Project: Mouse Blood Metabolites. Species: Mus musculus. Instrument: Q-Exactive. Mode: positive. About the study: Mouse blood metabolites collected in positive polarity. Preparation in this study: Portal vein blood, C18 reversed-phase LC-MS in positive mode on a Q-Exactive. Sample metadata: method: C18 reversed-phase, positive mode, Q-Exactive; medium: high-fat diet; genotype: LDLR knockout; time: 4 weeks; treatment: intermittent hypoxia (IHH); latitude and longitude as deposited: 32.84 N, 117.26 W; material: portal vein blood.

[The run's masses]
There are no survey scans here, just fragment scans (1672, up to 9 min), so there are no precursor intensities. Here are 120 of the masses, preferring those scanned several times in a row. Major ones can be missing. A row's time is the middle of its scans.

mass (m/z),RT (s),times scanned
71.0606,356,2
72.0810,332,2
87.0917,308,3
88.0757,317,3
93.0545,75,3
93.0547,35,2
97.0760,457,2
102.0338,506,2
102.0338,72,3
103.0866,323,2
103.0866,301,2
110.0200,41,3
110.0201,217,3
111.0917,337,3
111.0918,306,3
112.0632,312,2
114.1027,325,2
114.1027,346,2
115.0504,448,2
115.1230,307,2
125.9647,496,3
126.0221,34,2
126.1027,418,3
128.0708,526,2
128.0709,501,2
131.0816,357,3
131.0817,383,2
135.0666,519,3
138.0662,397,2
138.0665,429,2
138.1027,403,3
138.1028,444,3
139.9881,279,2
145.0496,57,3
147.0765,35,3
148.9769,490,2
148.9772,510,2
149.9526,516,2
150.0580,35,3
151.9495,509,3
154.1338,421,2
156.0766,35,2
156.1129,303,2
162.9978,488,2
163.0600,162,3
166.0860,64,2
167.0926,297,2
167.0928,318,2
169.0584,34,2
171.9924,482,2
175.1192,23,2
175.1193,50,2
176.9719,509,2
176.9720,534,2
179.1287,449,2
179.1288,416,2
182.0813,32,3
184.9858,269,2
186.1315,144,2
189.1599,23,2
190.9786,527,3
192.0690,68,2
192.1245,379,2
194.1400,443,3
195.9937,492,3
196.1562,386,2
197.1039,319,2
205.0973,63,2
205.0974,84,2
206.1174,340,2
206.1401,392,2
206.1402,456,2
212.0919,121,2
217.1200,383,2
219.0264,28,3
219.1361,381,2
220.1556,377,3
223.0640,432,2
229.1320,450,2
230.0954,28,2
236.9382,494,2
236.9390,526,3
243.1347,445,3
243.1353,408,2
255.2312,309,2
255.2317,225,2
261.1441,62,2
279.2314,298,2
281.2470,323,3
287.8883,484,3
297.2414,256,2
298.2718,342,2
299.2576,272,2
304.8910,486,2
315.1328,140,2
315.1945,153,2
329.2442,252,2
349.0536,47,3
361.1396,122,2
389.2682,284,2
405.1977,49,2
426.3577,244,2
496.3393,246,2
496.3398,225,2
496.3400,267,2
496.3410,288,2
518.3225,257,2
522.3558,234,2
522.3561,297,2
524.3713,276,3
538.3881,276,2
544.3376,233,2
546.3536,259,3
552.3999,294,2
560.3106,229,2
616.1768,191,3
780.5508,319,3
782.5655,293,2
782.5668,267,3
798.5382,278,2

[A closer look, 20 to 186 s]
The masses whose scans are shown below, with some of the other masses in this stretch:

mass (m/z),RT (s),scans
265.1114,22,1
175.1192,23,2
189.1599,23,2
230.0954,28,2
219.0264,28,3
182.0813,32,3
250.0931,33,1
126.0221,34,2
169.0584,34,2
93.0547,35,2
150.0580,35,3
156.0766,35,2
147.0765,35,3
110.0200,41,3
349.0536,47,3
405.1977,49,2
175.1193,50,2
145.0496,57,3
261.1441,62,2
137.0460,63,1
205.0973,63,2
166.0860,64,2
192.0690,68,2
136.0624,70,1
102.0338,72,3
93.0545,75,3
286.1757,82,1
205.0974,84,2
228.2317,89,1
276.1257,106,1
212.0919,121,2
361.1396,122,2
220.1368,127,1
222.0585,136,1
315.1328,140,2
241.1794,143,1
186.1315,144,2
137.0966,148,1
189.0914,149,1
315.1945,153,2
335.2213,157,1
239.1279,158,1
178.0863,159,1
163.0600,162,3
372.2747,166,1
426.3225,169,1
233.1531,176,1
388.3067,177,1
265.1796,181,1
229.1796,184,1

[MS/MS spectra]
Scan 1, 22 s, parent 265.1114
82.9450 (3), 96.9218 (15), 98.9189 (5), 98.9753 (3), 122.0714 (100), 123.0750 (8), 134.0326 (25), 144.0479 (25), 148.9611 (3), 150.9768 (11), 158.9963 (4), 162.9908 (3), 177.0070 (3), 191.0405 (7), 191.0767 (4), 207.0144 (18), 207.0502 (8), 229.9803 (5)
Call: The ion is C12H17N4OS+. Likely class: Diazines.
Peak assignments: 122.0714 C6H8N3+ | 144.0479 C6H10NOS+

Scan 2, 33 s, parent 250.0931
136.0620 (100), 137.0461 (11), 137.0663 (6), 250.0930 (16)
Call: The ion is C10H12N5O3+.
Peak assignments: 136.0620 C5H6N5+ | 137.0461 C5H5N4O+ | 250.0930 precursor

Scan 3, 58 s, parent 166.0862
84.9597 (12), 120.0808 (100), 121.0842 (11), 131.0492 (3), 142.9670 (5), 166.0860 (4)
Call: The ion is C9H12NO2+. Likely class: Carboxylic acids and derivatives.
Peak assignments: 120.0808 C8H10N+ (CH2O2 lost) | 166.0860 precursor

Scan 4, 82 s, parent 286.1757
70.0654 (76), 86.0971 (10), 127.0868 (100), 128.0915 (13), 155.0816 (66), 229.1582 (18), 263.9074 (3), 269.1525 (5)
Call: Ion C13H24N3O4+, likely [M+H]+ of C13H23N3O4; structure open. Likely class: Polypeptides.
Peak assignments: 70.0654 C4H8N+ | 86.0971 C5H12N+ | 127.0868 C6H11N2O+ | 155.0816 C7H11N2O2+

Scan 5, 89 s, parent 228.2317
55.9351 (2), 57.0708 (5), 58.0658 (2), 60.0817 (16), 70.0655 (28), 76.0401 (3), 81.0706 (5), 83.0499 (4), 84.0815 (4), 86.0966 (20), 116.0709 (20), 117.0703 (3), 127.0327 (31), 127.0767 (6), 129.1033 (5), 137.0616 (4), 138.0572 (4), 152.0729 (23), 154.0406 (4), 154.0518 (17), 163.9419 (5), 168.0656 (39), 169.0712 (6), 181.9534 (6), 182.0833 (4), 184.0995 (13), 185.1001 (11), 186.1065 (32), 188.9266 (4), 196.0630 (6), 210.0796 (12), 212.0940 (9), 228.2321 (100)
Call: Likely inorganic or metal-containing ion. This scan alone may not settle the call.

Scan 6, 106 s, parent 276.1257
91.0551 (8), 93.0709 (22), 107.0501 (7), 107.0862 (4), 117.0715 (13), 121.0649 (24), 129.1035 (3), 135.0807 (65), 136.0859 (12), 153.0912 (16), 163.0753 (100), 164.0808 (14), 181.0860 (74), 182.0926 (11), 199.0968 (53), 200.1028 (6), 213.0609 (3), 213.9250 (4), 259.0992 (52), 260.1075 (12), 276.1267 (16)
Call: The ion is C12H22NO4S+.
Peak assignments: 91.0551 C7H7+ | 93.0709 C7H9+ | 107.0501 C7H7O+ | 121.0649 C8H9O+ | 135.0807 C9H11O+ | 153.0912 C9H13O2+ | 163.0753 C10H11O2+ | 181.0860 C10H13O3+ | 182.0926 C10H14O3+• | 199.0968 C10H15O4+ (C2H7NS lost) | 259.0992 C12H19O4S+ (NH3 lost) | 276.1267 precursor

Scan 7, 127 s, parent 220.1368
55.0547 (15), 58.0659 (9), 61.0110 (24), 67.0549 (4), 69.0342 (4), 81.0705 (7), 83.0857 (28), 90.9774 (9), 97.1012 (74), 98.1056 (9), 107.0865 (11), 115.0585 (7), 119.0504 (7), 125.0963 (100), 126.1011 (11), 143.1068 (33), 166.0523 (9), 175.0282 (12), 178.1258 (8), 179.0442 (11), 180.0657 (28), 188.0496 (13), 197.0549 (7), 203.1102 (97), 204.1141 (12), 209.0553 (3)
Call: The ion is C10H22NO2S+.
Peak assignments: 55.0547 C4H7+ | 58.0659 C3H8N+ | 61.0110 C2H5S+ | 81.0705 C6H9+ | 83.0857 C6H11+ | 97.1012 C7H13+ | 107.0865 C8H11+ | 115.0585 C6H11S+ | 125.0963 C8H13O+ | 143.1068 C8H15O2+ (C2H7NS lost) | 178.1258 C8H20NOS+ (C2H2O lost) | 203.1102 C10H19O2S+ (NH3 lost)

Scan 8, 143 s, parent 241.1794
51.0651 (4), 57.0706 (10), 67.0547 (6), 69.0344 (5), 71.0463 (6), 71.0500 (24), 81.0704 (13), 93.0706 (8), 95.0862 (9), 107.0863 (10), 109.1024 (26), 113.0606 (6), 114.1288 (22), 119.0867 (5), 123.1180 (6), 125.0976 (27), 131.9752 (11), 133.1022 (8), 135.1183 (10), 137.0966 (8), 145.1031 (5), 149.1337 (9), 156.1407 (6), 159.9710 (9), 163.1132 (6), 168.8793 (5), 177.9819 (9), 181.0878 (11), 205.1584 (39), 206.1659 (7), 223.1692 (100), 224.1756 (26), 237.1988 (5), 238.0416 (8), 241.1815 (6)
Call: The ion is C14H25O3+.
Peak assignments: 57.0706 C4H9+ | 67.0547 C5H7+ | 69.0344 C4H5O+ | 71.0500 C4H7O+ | 81.0704 C6H9+ | 93.0706 C7H9+ | 95.0862 C7H11+ | 107.0863 C8H11+ | 109.1024 C8H13+ | 113.0606 C6H9O2+ | 119.0867 C9H11+ | 123.1180 C9H15+ | 137.0966 C9H13O+ | 149.1337 C11H17+ (C3H8O3 lost) | 205.1584 C14H21O+ (2 H2O lost) | 223.1692 C14H23O2+ (H2O lost) | 241.1815 precursor

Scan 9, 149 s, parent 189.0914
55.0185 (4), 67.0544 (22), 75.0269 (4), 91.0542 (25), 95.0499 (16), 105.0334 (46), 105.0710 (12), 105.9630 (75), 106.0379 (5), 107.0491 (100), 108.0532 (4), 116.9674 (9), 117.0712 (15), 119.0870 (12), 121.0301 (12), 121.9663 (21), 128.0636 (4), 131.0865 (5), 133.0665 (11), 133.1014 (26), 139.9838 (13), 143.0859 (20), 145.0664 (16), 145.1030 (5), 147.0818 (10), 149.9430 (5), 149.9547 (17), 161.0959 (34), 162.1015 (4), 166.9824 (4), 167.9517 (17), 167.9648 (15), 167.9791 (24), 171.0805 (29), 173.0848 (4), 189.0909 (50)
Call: The ion is C12H13O2+.
Peak assignments: 67.0544 C5H7+ | 91.0542 C7H7+ (C5H6O2 lost) | 95.0499 C6H7O+ (C6H6O lost) | 105.0334 C7H5O+ (C5H8O lost) | 105.0710 C8H9+ (C4H4O2 lost) | 107.0491 C7H7O+ (C5H6O lost) | 131.0865 C10H11+ (C2H2O2 lost) | 133.1014 C10H13+ (C2O2 lost) | 143.0859 C11H11+ (CH2O2 lost) | 161.0959 C11H13O+ (CO lost) | 171.0805 C12H11O+ (H2O lost) | 189.0909 precursor

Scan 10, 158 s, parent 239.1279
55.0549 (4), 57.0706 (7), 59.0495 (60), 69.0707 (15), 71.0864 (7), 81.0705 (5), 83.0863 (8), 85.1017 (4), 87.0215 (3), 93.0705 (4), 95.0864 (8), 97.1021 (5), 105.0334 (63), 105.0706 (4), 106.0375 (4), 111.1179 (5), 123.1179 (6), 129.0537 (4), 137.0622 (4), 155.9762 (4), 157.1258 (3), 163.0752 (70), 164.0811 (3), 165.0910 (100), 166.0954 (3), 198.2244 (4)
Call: Ion C13H19O4+, likely [M+H]+ of C13H18O4; structure open. Likely class: Benzene and substituted derivatives.
Peak assignments: 57.0706 C4H9+ | 59.0495 C3H7O+ | 69.0707 C5H9+ | 71.0864 C5H11+ | 81.0705 C6H9+ | 83.0863 C6H11+ | 95.0864 C7H11+ | 97.1021 C7H13+ | 105.0334 C7H5O+ | 111.1179 C8H15+ | 123.1179 C9H15+ | 163.0752 C10H11O2+ (C3H8O2 lost) | 165.0910 C10H13O2+ (C3H6O2 lost)

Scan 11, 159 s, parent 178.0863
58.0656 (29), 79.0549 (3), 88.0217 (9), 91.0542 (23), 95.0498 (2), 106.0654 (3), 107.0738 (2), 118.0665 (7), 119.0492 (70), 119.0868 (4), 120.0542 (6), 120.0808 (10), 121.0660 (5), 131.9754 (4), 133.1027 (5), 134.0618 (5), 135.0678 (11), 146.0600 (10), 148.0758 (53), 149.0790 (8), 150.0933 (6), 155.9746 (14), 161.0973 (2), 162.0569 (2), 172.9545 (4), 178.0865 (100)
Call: The ion is C10H12NO2+.
Peak assignments: 58.0656 C3H8N+ | 91.0542 C7H7+ (C3H5NO2 lost) | 106.0654 C7H8N+ (C3H4O2 lost) | 119.0492 C8H7O+ (C2H5NO lost) | 119.0868 C9H11+ (CHNO2 lost) | 120.0808 C8H10N+ (C2H2O2 lost) | 121.0660 C8H9O+ (C2H3NO lost) | 135.0678 C8H9NO+• | 146.0600 C9H8NO+ (CH4O lost) | 148.0758 C9H10NO+ (CH2O lost) | 178.0865 precursor

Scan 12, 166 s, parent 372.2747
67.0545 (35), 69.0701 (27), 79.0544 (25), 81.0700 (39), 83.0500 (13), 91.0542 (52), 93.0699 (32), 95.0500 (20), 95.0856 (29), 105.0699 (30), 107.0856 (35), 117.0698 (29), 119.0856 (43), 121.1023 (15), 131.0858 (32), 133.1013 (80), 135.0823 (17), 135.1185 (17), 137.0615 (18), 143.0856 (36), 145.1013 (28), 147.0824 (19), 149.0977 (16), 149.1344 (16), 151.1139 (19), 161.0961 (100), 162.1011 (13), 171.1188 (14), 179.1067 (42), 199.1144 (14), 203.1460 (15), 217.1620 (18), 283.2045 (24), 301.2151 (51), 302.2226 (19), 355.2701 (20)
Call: The ion is C20H38NO5+.
Peak assignments: 67.0545 C5H7+ | 69.0701 C5H9+ | 79.0544 C6H7+ | 81.0700 C6H9+ | 83.0500 C5H7O+ | 91.0542 C7H7+ | 93.0699 C7H9+ | 95.0500 C6H7O+ | 95.0856 C7H11+ | 105.0699 C8H9+ | 107.0856 C8H11+ | 117.0698 C9H9+ | 119.0856 C9H11+ | 121.1023 C9H13+ | 131.0858 C10H11+ | 133.1013 C10H13+ | 143.0856 C11H11+ | 145.1013 C11H13+ | 161.0961 C11H13O+ | 179.1067 C11H15O2+ | 283.2045 C20H27O+ | 301.2151 C20H29O2+ | 302.2226 C20H30O2+•

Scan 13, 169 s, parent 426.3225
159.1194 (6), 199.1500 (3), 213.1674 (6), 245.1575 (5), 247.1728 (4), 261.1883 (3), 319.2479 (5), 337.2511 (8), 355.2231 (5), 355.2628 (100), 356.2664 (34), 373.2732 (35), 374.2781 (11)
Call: Neutral formula C24H40O5 ([M+NH4]+); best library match cholic acid, SMILES CC(CCC(=O)O)C1CCC2C3C(O)CC4CC(O)CCC4(C)C3CC(O)C12C.
Peak assignments: 337.2511 C24H33O+ | 355.2628 C24H35O2+ | 373.2732 C24H37O3+ (2 H2O + NH3 lost)

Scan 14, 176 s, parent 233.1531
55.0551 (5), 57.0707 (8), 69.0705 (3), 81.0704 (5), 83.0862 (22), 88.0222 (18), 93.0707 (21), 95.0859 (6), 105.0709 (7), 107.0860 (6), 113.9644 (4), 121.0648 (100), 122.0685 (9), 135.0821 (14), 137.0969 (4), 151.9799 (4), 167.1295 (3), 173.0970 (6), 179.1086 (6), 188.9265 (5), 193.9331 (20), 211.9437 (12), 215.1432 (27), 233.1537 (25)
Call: The ion is C15H21O2+.
Peak assignments: 55.0551 C4H7+ | 57.0707 C4H9+ | 81.0704 C6H9+ | 83.0862 C6H11+ | 93.0707 C7H9+ | 95.0859 C7H11+ | 105.0709 C8H9+ | 107.0860 C8H11+ | 121.0648 C8H9O+ | 173.0970 C12H13O+ (C3H8O lost) | 215.1432 C15H19O+ (H2O lost) | 233.1537 precursor

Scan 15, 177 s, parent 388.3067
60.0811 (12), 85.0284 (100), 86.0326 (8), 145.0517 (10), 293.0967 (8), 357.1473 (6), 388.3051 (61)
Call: [M+H]+ of CAR 14:0;O, C21H41NO5 (rule-based lipid annotation).
Peak assignments: 60.0811 C3H10N+ | 85.0284 C4H5O2+ | 388.3051 precursor

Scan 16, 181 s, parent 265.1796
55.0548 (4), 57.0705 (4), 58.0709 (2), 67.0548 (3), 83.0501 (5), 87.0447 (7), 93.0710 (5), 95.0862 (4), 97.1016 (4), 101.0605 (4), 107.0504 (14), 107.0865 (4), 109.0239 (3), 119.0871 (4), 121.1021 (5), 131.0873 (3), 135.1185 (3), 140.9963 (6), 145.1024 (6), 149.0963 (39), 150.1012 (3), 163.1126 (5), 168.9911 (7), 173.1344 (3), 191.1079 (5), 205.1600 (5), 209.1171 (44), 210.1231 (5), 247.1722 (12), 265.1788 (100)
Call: The ion is C16H25O3+.
Peak assignments: 55.0548 C4H7+ | 57.0705 C4H9+ | 67.0548 C5H7+ | 83.0501 C5H7O+ | 87.0447 C4H7O2+ | 93.0710 C7H9+ | 95.0862 C7H11+ | 97.1016 C7H13+ | 101.0605 C5H9O2+ | 107.0504 C7H7O+ | 107.0865 C8H11+ | 121.1021 C9H13+ | 145.1024 C11H13+ | 149.0963 C10H13O+ | 163.1126 C11H15O+ | 191.1079 C12H15O2+ (C4H10O lost) | 205.1600 C14H21O+ (C2H4O2 lost) | 209.1171 C12H17O3+ (C4H8 lost) | 265.1788 precursor

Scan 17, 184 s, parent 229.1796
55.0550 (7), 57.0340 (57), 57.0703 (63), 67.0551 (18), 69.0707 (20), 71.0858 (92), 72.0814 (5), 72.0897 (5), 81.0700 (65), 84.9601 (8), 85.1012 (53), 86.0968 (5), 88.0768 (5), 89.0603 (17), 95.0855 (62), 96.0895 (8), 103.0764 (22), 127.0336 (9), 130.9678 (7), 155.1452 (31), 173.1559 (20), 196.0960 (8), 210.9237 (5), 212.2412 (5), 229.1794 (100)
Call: The ion is C13H25O3+. Likely class: Glycerolipids.
Peak assignments: 55.0550 C4H7+ | 57.0340 C3H5O+ | 57.0703 C4H9+ | 67.0551 C5H7+ | 69.0707 C5H9+ | 71.0858 C5H11+ | 81.0700 C6H9+ | 85.1012 C6H13+ | 95.0855 C7H11+ | 103.0764 C5H11O2+ | 229.1794 precursor

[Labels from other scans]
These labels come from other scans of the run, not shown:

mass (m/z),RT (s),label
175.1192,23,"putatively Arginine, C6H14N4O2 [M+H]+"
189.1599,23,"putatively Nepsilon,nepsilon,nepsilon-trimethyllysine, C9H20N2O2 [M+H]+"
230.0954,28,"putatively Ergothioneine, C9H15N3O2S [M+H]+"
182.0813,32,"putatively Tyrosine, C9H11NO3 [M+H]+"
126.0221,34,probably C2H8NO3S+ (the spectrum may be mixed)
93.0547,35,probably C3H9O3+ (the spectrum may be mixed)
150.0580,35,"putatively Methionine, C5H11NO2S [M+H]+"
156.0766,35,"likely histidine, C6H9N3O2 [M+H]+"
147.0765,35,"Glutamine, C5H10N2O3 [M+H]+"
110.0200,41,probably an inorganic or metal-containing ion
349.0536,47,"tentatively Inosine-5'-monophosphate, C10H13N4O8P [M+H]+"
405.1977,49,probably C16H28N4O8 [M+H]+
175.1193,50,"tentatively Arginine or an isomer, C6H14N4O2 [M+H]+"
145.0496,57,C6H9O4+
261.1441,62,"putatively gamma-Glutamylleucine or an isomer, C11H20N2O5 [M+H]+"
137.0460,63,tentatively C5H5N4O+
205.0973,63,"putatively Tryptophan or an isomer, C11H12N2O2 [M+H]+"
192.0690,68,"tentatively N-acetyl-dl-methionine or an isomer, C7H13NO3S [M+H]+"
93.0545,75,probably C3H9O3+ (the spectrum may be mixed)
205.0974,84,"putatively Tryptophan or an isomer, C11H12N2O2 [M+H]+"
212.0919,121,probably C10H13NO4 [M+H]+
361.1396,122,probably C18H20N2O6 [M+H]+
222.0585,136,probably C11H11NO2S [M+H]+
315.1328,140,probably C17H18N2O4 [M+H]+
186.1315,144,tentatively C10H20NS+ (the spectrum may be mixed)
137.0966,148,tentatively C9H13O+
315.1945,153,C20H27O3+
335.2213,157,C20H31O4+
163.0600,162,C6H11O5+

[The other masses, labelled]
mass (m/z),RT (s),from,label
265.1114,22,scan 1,C12H17N4OS+
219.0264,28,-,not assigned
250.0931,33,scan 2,C10H12N5O3+
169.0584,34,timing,probably [M+Na]+ of the molecule that gives 147.0765 (Glutamine)
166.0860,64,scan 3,C9H12NO2+
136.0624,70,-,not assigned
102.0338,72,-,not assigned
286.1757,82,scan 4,probably C13H23N3O4 [M+H]+
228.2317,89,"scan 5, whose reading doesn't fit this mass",not assigned
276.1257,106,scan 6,C12H22NO4S+
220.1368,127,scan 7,C10H22NO2S+
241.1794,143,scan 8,C14H25O3+
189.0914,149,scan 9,C12H13O2+
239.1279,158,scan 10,probably C13H18O4 [M+H]+
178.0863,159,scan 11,C10H12NO2+
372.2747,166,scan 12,C20H38NO5+
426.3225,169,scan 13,"putatively cholic acid, C24H40O5 [M+NH4]+"
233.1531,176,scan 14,C15H21O2+
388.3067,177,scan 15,"CAR 14:0;O, C21H41NO5 [M+H]+"
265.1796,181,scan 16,C16H25O3+
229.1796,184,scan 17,C13H25O3+

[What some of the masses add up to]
- At 35 s, 2 masses probably come from one molecule, Glutamine (C5H10N2O3): 147.0765 [M+H]+ and 169.0584 [M+Na]+.